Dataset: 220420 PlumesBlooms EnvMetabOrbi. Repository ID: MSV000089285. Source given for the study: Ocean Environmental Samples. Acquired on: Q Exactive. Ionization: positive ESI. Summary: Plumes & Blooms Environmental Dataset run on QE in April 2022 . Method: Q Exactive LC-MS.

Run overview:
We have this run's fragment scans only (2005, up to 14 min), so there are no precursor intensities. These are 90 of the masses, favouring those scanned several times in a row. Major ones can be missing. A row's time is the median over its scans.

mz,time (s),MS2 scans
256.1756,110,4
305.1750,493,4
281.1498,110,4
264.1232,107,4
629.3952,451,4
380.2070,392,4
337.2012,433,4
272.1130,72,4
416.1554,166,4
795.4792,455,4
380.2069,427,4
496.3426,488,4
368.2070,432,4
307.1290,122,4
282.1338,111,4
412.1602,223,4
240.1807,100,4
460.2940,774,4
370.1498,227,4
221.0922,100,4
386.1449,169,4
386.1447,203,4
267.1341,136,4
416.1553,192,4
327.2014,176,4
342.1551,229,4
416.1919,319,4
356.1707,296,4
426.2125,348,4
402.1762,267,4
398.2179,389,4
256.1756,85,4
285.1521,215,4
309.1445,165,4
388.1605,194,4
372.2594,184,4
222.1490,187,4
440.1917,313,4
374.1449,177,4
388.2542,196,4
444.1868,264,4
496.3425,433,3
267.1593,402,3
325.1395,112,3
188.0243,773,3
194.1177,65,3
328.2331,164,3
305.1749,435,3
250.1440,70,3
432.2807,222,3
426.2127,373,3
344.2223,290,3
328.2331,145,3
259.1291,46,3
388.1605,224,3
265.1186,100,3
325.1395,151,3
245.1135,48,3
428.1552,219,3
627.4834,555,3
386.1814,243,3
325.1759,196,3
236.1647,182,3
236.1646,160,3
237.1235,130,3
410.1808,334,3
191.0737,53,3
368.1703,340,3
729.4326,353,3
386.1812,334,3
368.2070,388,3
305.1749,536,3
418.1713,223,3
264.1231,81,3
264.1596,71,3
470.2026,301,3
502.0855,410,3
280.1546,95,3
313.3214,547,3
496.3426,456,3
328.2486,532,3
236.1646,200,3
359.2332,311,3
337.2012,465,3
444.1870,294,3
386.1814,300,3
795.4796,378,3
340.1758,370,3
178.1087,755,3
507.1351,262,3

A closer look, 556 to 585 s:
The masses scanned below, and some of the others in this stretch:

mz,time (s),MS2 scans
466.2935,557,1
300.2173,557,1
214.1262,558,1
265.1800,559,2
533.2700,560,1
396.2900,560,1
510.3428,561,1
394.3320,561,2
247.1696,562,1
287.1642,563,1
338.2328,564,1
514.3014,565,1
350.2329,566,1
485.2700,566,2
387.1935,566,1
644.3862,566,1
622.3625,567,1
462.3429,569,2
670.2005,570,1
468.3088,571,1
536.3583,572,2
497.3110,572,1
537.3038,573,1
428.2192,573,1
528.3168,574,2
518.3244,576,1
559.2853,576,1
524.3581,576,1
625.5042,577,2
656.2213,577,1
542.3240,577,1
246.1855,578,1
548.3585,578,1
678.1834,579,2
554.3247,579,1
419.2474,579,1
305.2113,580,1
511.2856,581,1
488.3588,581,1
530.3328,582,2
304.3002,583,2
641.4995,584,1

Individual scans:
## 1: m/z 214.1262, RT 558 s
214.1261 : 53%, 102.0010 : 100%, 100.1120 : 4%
[M+H]+ of C11H19NOS: Octhilinone, CCCCCCCCn1sccc1=O.
Structure candidates for C11H19NOS [M+H]+, most likely first: Octhilinone, CCCCCCCCn1sccc1=O, p=94% | something else, p=6%
Fragment ions: 100.1120 C6H14N+ | 102.0010 C3H4NOS+ | 214.1261 precursor

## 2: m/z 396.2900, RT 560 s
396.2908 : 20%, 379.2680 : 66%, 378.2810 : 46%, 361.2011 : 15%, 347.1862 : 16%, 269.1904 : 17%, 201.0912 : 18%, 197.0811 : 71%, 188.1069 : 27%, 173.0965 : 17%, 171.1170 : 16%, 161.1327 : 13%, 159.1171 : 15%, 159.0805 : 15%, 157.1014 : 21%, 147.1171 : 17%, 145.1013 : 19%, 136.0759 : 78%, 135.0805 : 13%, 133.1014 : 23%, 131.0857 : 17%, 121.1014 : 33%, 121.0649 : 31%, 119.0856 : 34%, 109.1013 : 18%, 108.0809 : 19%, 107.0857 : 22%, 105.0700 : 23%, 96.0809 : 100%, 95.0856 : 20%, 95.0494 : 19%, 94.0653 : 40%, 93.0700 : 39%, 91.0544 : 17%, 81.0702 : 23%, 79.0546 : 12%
The ion is C26H38NO2+.
Fragment ions: 79.0546 C6H7+ | 81.0702 C6H9+ | 91.0544 C7H7+ | 93.0700 C7H9+ | 94.0653 C6H8N+ | 95.0494 C6H7O+ | 95.0856 C7H11+ | 96.0809 C6H10N+ | 105.0700 C8H9+ | 107.0857 C8H11+ | 108.0809 C7H10N+ | 109.1013 C8H13+ | 119.0856 C9H11+ | 121.0649 C8H9O+ | 121.1014 C9H13+ | 131.0857 C10H11+ | 133.1014 C10H13+ | 135.0805 C9H11O+ | 136.0759 C8H10NO+ | 145.1013 C11H13+ | 147.1171 C11H15+ | 157.1014 C12H13+ | 159.0805 C11H11O+ | 159.1171 C12H15+ | 161.1327 C12H17+ | 171.1170 C13H15+ | 173.0965 C12H13O+ | 188.1069 C12H14NO+ | 201.0912 C13H13O2+ | 269.1904 C19H25O+ | 396.2908 precursor

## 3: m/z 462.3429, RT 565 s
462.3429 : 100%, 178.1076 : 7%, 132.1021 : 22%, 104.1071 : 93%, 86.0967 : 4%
The ion is C24H48NO7+.
Fragment ions: 104.1071 C5H14NO+ | 132.1021 C6H14NO2+ | 178.1076 C7H16NO4+ | 462.3429 precursor

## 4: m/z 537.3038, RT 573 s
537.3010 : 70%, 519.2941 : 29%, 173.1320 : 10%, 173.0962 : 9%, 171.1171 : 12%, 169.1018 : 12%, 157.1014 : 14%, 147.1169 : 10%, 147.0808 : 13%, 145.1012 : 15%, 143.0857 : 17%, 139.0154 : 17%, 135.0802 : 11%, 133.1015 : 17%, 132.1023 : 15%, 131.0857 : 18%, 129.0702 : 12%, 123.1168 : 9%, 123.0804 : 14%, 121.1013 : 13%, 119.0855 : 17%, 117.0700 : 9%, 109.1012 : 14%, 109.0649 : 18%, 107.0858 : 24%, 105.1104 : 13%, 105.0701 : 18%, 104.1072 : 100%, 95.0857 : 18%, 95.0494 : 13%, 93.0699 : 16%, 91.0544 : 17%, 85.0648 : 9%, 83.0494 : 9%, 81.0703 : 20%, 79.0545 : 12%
C27H46NaO9+; most likely C27H46O9 as [M+Na]+. No structure assigned. A better scan would help confirm this.
Fragment ions: 79.0545 C6H7+ | 81.0703 C6H9+ | 83.0494 C5H7O+ | 85.0648 C5H9O+ | 91.0544 C7H7+ | 93.0699 C7H9+ | 95.0494 C6H7O+ | 95.0857 C7H11+ | 105.0701 C8H9+ | 107.0858 C8H11+ | 109.0649 C7H9O+ | 109.1012 C8H13+ | 117.0700 C9H9+ | 119.0855 C9H11+ | 121.1013 C9H13+ | 123.0804 C8H11O+ | 123.1168 C9H15+ | 129.0702 C10H9+ | 131.0857 C10H11+ | 133.1015 C10H13+ | 135.0802 C9H11O+ | 143.0857 C11H11+ | 145.1012 C11H13+ | 147.0808 C10H11O+ | 147.1169 C11H15+ | 157.1014 C12H13+ | 169.1018 C13H13+ | 171.1171 C13H15+ | 173.0962 C12H13O+ | 173.1320 C13H17+ | 519.2941 C27H44NaO8+ | 537.3010 precursor

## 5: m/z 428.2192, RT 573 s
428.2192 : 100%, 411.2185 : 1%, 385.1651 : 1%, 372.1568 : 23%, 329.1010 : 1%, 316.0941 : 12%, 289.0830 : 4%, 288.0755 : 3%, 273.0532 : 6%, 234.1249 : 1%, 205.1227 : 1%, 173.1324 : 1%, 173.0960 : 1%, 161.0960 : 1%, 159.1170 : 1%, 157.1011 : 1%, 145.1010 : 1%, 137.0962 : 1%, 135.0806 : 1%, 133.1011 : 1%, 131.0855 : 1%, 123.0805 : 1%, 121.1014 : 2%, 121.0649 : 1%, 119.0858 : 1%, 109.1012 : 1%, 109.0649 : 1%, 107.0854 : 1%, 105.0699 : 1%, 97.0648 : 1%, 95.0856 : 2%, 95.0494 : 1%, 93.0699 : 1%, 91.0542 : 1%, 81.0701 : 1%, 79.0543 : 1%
Likely metal adduct ion.

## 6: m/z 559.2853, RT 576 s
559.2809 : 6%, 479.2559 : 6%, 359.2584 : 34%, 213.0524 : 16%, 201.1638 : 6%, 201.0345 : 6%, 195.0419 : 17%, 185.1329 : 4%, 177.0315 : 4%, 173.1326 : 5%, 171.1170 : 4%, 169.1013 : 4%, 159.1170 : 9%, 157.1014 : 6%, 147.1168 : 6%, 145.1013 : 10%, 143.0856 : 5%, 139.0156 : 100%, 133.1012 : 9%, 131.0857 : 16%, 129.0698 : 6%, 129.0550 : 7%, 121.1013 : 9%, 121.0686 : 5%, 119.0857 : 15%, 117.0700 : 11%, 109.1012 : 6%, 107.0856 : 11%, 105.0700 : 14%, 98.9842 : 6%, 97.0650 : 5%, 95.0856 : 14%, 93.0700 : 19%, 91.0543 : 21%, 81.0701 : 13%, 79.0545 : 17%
Appears at about the same time as scan 4, and the two masses fit one molecule, C27H46O9, as [M+Na]+ there and [M+2Na-H]+ here. Without that clue: Ion formula probably C28H48O7PS+.
Fragment ions: 79.0545 C6H7+ | 81.0701 C6H9+ | 91.0543 C7H7+ | 93.0700 C7H9+ | 95.0856 C7H11+ | 97.0650 C6H9O+ | 98.9842 H4O4P+ | 105.0700 C8H9+ | 107.0856 C8H11+ | 109.1012 C8H13+ | 117.0700 C9H9+ | 119.0857 C9H11+ | 121.0686 C5H13OS+ | 121.1013 C9H13+ | 129.0550 C6H9O3+ | 129.0698 C10H9+ | 131.0857 C10H11+ | 133.1012 C10H13+ | 139.0156 C3H8O4P+ | 143.0856 C11H11+ | 145.1013 C11H13+ | 147.1168 C11H15+ | 157.1014 C12H13+ | 159.1170 C12H15+ | 169.1013 C13H13+ | 171.1170 C13H15+ | 173.1326 C13H17+ | 177.0315 C6H10O4P+ | 195.0419 C6H12O5P+ | 201.1638 C15H21+ | 213.0524 C6H14O6P+ | 359.2584 C23H35O3+ | 479.2559 C26H40O6P+ | 559.2809 precursor

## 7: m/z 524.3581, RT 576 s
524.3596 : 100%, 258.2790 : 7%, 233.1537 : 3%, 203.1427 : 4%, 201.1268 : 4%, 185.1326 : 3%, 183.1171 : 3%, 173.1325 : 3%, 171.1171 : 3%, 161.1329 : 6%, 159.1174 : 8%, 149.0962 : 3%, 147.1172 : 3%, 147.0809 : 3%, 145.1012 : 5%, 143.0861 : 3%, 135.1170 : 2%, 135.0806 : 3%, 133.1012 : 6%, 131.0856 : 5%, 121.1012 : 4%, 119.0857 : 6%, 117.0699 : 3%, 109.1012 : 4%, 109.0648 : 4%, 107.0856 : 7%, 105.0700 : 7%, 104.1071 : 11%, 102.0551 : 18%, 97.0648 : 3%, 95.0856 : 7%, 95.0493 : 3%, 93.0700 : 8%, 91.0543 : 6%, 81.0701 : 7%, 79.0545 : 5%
Ion formula probably C29H50NO7+.
Fragment ions: 79.0545 C6H7+ | 81.0701 C6H9+ | 91.0543 C7H7+ | 93.0700 C7H9+ | 95.0493 C6H7O+ | 95.0856 C7H11+ | 97.0648 C6H9O+ | 102.0551 C4H8NO2+ | 104.1071 C5H14NO+ | 105.0700 C8H9+ | 107.0856 C8H11+ | 109.0648 C7H9O+ | 109.1012 C8H13+ | 117.0699 C9H9+ | 119.0857 C9H11+ | 121.1012 C9H13+ | 131.0856 C10H11+ | 133.1012 C10H13+ | 135.0806 C9H11O+ | 135.1170 C10H15+ | 143.0861 C11H11+ | 145.1012 C11H13+ | 147.0809 C10H11O+ | 147.1172 C11H15+ | 149.0962 C10H13O+ | 159.1174 C12H15+ | 161.1329 C12H17+ | 171.1171 C13H15+ | 173.1325 C13H17+ | 183.1171 C14H15+ | 185.1326 C14H17+ | 201.1268 C14H17O+ | 203.1427 C14H19O+ | 233.1537 C15H21O2+ | 258.2790 C16H36NO+ | 524.3596 precursor

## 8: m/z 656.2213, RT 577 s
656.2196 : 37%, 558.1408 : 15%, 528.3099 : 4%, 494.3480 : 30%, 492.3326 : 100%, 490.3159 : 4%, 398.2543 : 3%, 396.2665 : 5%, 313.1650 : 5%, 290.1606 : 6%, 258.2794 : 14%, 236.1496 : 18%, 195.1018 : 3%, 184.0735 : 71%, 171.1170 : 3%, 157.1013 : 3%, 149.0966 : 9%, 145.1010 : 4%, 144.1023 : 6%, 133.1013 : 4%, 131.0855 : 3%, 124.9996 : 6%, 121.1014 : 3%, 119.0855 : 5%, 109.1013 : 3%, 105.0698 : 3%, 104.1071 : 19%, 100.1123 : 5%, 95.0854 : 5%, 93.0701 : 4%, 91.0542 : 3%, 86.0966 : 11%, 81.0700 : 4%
Fragments with one fitting formula: 149.0966 C10H13O+, 144.1023 C7H14NO2+, 104.1071 C5H14NO+, 100.1123 C6H14N+, 95.0854 C7H11+, 86.0966 C5H12N+. Commonly read as 104.1071 (choline), though other structures fit.

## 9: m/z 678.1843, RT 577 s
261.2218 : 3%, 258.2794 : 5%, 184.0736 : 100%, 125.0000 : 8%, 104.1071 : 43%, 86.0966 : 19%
Fragments with one fitting formula: 104.1071 C5H14NO+, 86.0966 C5H12N+. Commonly read as 104.1071 (choline), though other structures fit.

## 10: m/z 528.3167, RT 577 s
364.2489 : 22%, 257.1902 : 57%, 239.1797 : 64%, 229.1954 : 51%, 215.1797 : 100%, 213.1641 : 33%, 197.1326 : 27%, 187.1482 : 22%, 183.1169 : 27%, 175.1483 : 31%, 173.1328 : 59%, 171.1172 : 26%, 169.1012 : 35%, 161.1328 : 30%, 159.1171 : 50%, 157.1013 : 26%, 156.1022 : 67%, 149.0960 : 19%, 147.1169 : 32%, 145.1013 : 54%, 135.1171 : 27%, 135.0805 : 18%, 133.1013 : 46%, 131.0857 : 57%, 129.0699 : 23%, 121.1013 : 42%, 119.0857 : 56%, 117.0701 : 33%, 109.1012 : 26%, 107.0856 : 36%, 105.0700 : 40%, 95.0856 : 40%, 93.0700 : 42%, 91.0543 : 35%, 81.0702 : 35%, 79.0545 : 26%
Ion formula probably C27H46NO9+.
Fragment ions: 79.0545 C6H7+ | 81.0702 C6H9+ | 91.0543 C7H7+ | 93.0700 C7H9+ | 95.0856 C7H11+ | 105.0700 C8H9+ | 107.0856 C8H11+ | 109.1012 C8H13+ | 117.0701 C9H9+ | 119.0857 C9H11+ | 121.1013 C9H13+ | 129.0699 C10H9+ | 131.0857 C10H11+ | 133.1013 C10H13+ | 135.0805 C9H11O+ | 135.1171 C10H15+ | 145.1013 C11H13+ | 147.1169 C11H15+ | 149.0960 C10H13O+ | 156.1022 C8H14NO2+ | 157.1013 C12H13+ | 159.1171 C12H15+ | 161.1328 C12H17+ | 169.1012 C13H13+ | 171.1172 C13H15+ | 173.1328 C13H17+ | 175.1483 C13H19+ | 183.1169 C14H15+ | 187.1482 C14H19+ | 197.1326 C15H17+ | 213.1641 C16H21+ | 215.1797 C16H23+ | 229.1954 C17H25+ | 239.1797 C18H23+ | 257.1902 C18H25O+ | 364.2489 C21H34NO4+

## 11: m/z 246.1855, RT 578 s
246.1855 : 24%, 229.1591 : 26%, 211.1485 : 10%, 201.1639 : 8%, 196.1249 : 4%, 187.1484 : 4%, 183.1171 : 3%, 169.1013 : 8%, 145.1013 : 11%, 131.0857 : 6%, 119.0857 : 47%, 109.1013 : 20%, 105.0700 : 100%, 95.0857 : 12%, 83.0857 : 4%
The ion is C16H24NO+.
Fragment ions: 95.0857 C7H11+ | 105.0700 C8H9+ | 109.1013 C8H13+ | 119.0857 C9H11+ | 131.0857 C10H11+ | 145.1013 C11H13+ | 169.1013 C13H13+ | 201.1639 C15H21+ | 211.1485 C16H19+ | 229.1591 C16H21O+ | 246.1855 precursor

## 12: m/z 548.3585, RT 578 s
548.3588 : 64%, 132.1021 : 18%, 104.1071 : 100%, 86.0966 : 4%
Formula only (level 4): ion C31H50NO7+; adduct uncertain.
Fragment ions: 104.1071 C5H14NO+ | 132.1021 C6H14NO2+ | 548.3588 precursor

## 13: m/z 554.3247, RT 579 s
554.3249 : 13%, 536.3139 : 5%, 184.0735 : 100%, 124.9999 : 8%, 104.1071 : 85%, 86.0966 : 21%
lysophosphatidylcholine; LPC 21:6; C29H48NO7P; [M+H]+.
Fragment ions: 86.0966 C5H12N+ | 104.1071 C5H14NO+ | 124.9999 C2H6O4P+ | 184.0735 C5H15NO4P+ | 536.3139 C29H47NO6P+ | 554.3249 precursor

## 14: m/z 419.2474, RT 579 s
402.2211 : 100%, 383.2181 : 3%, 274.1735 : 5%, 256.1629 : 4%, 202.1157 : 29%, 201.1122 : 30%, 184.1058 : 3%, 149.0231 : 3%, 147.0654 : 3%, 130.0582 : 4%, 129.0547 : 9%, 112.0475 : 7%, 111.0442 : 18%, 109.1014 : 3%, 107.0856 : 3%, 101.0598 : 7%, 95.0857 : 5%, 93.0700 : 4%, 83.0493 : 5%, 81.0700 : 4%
The ion is C20H36NO8+. The selected precursor is its M+1 isotope peak.

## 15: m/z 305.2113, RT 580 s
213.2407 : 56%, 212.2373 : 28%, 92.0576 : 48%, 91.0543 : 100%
C19H29O3+; most likely C19H28O3 as [M+H]+. No structure assigned.

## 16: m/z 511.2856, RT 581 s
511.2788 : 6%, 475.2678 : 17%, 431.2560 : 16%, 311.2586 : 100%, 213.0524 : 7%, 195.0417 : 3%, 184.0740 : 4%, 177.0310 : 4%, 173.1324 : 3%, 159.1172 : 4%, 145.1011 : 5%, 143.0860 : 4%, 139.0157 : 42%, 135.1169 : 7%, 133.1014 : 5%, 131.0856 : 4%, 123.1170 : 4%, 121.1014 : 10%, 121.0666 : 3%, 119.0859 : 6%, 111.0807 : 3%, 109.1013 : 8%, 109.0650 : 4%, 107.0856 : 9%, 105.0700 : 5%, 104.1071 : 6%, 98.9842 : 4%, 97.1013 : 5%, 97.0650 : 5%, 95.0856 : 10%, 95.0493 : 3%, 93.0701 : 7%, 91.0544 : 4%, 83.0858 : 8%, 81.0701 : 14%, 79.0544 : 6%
Fragments with one fitting formula: 135.1169 C10H15+, 121.1014 C9H13+, 119.0859 C9H11+, 109.1013 C8H13+, 107.0856 C8H11+, 105.0700 C8H9+, 104.1071 C5H14NO+, 95.0856 C7H11+, 93.0701 C7H9+, 83.0858 C6H11+, 81.0701 C6H9+, 79.0544 C6H7+.

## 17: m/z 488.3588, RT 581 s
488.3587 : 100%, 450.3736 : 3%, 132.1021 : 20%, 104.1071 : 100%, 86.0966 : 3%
Likely CCCCCCC=CCCCCCCCC(=O)OCC(O)COC(OCC[N+](C)(C)C)C(=O)[O-] or a close isomer (C26H49NO7, [M+H]+).
Fragment ions: 104.1071 C5H14NO+ | 132.1021 C6H14NO2+ | 488.3587 precursor

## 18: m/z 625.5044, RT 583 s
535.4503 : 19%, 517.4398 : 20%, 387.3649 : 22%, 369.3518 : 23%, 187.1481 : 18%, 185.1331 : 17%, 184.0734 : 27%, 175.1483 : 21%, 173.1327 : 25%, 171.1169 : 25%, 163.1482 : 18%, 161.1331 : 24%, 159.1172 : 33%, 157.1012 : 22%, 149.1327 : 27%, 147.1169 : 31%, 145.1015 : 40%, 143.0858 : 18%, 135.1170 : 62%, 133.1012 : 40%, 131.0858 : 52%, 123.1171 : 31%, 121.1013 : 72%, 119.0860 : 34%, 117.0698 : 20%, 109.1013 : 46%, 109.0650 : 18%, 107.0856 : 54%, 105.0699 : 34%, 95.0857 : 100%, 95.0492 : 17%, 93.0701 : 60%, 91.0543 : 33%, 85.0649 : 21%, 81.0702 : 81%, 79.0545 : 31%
Ion formula probably C37H69O7+.
Fragment ions: 79.0545 C6H7+ | 81.0702 C6H9+ | 85.0649 C5H9O+ | 91.0543 C7H7+ | 93.0701 C7H9+ | 95.0492 C6H7O+ | 95.0857 C7H11+ | 105.0699 C8H9+ | 107.0856 C8H11+ | 109.0650 C7H9O+ | 109.1013 C8H13+ | 117.0698 C9H9+ | 119.0860 C9H11+ | 121.1013 C9H13+ | 123.1171 C9H15+ | 131.0858 C10H11+ | 133.1012 C10H13+ | 135.1170 C10H15+ | 143.0858 C11H11+ | 145.1015 C11H13+ | 147.1169 C11H15+ | 149.1327 C11H17+ | 157.1012 C12H13+ | 159.1172 C12H15+ | 161.1331 C12H17+ | 163.1482 C12H19+ | 171.1169 C13H15+ | 173.1327 C13H17+ | 175.1483 C13H19+ | 185.1331 C14H17+ | 187.1481 C14H19+ | 535.4503 C37H59O2+

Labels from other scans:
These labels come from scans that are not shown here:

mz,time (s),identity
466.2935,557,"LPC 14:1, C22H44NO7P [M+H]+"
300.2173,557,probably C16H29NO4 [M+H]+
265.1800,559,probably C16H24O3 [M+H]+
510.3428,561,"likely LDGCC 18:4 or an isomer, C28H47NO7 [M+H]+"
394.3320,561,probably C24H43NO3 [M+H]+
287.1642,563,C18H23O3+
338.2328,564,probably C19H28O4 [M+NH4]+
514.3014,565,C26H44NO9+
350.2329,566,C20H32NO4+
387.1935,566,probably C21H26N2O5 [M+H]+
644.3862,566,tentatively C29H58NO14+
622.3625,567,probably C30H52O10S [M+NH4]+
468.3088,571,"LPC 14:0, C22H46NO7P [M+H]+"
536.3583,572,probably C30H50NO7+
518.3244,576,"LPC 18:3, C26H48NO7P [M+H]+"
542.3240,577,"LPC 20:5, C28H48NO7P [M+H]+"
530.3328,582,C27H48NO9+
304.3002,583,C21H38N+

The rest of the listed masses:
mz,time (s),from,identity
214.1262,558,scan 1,"Octhilinone, C11H19NOS [M+H]+, usually a lab contaminant"
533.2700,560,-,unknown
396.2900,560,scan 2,C26H38NO2+
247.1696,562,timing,probably [M+H-H2O]+ of the molecule that gives 265.1800 (C16H24O3)
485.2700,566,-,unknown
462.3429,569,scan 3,C24H48NO7+
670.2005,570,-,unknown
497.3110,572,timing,probably [M+H-H2O]+ of the molecule that gives 537.3038 (C27H46O9)
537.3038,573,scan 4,probably C27H46O9 [M+Na]+
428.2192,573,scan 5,probably a metal adduct ion
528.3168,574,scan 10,tentatively C27H46NO9+
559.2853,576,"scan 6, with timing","tentatively C28H48O7PS+, though it may just be [M+2Na-H]+ of the molecule that gives 537.3038 (C27H46O9)"
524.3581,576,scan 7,tentatively C29H50NO7+
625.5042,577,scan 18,tentatively C37H69O7+
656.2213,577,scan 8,unknown
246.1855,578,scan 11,C16H24NO+
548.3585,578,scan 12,C31H50NO7+
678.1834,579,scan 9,unknown
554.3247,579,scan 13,"LPC 21:6, C29H48NO7P [M+H]+"
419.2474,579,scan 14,perhaps an isotope peak of C20H36NO8+
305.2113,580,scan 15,probably C19H28O3 [M+H]+
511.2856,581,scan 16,unknown
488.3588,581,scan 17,"likely CCCCCCC=CCCCCCCCC(=O)OCC(O)COC(OCC[N+](C)(C)C)C(=O)[O-] or an isomer, C26H49NO7 [M+H]+"
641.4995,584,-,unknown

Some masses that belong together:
- At 559 s, 2 masses probably come from one molecule, C16H24O3: 265.1800 [M+H]+ and 247.1696 [M+H-H2O]+.
- At 573 s, 2 masses probably come from one molecule, C27H46O9: 537.3038 [M+Na]+ and 497.3110 [M+H-H2O]+.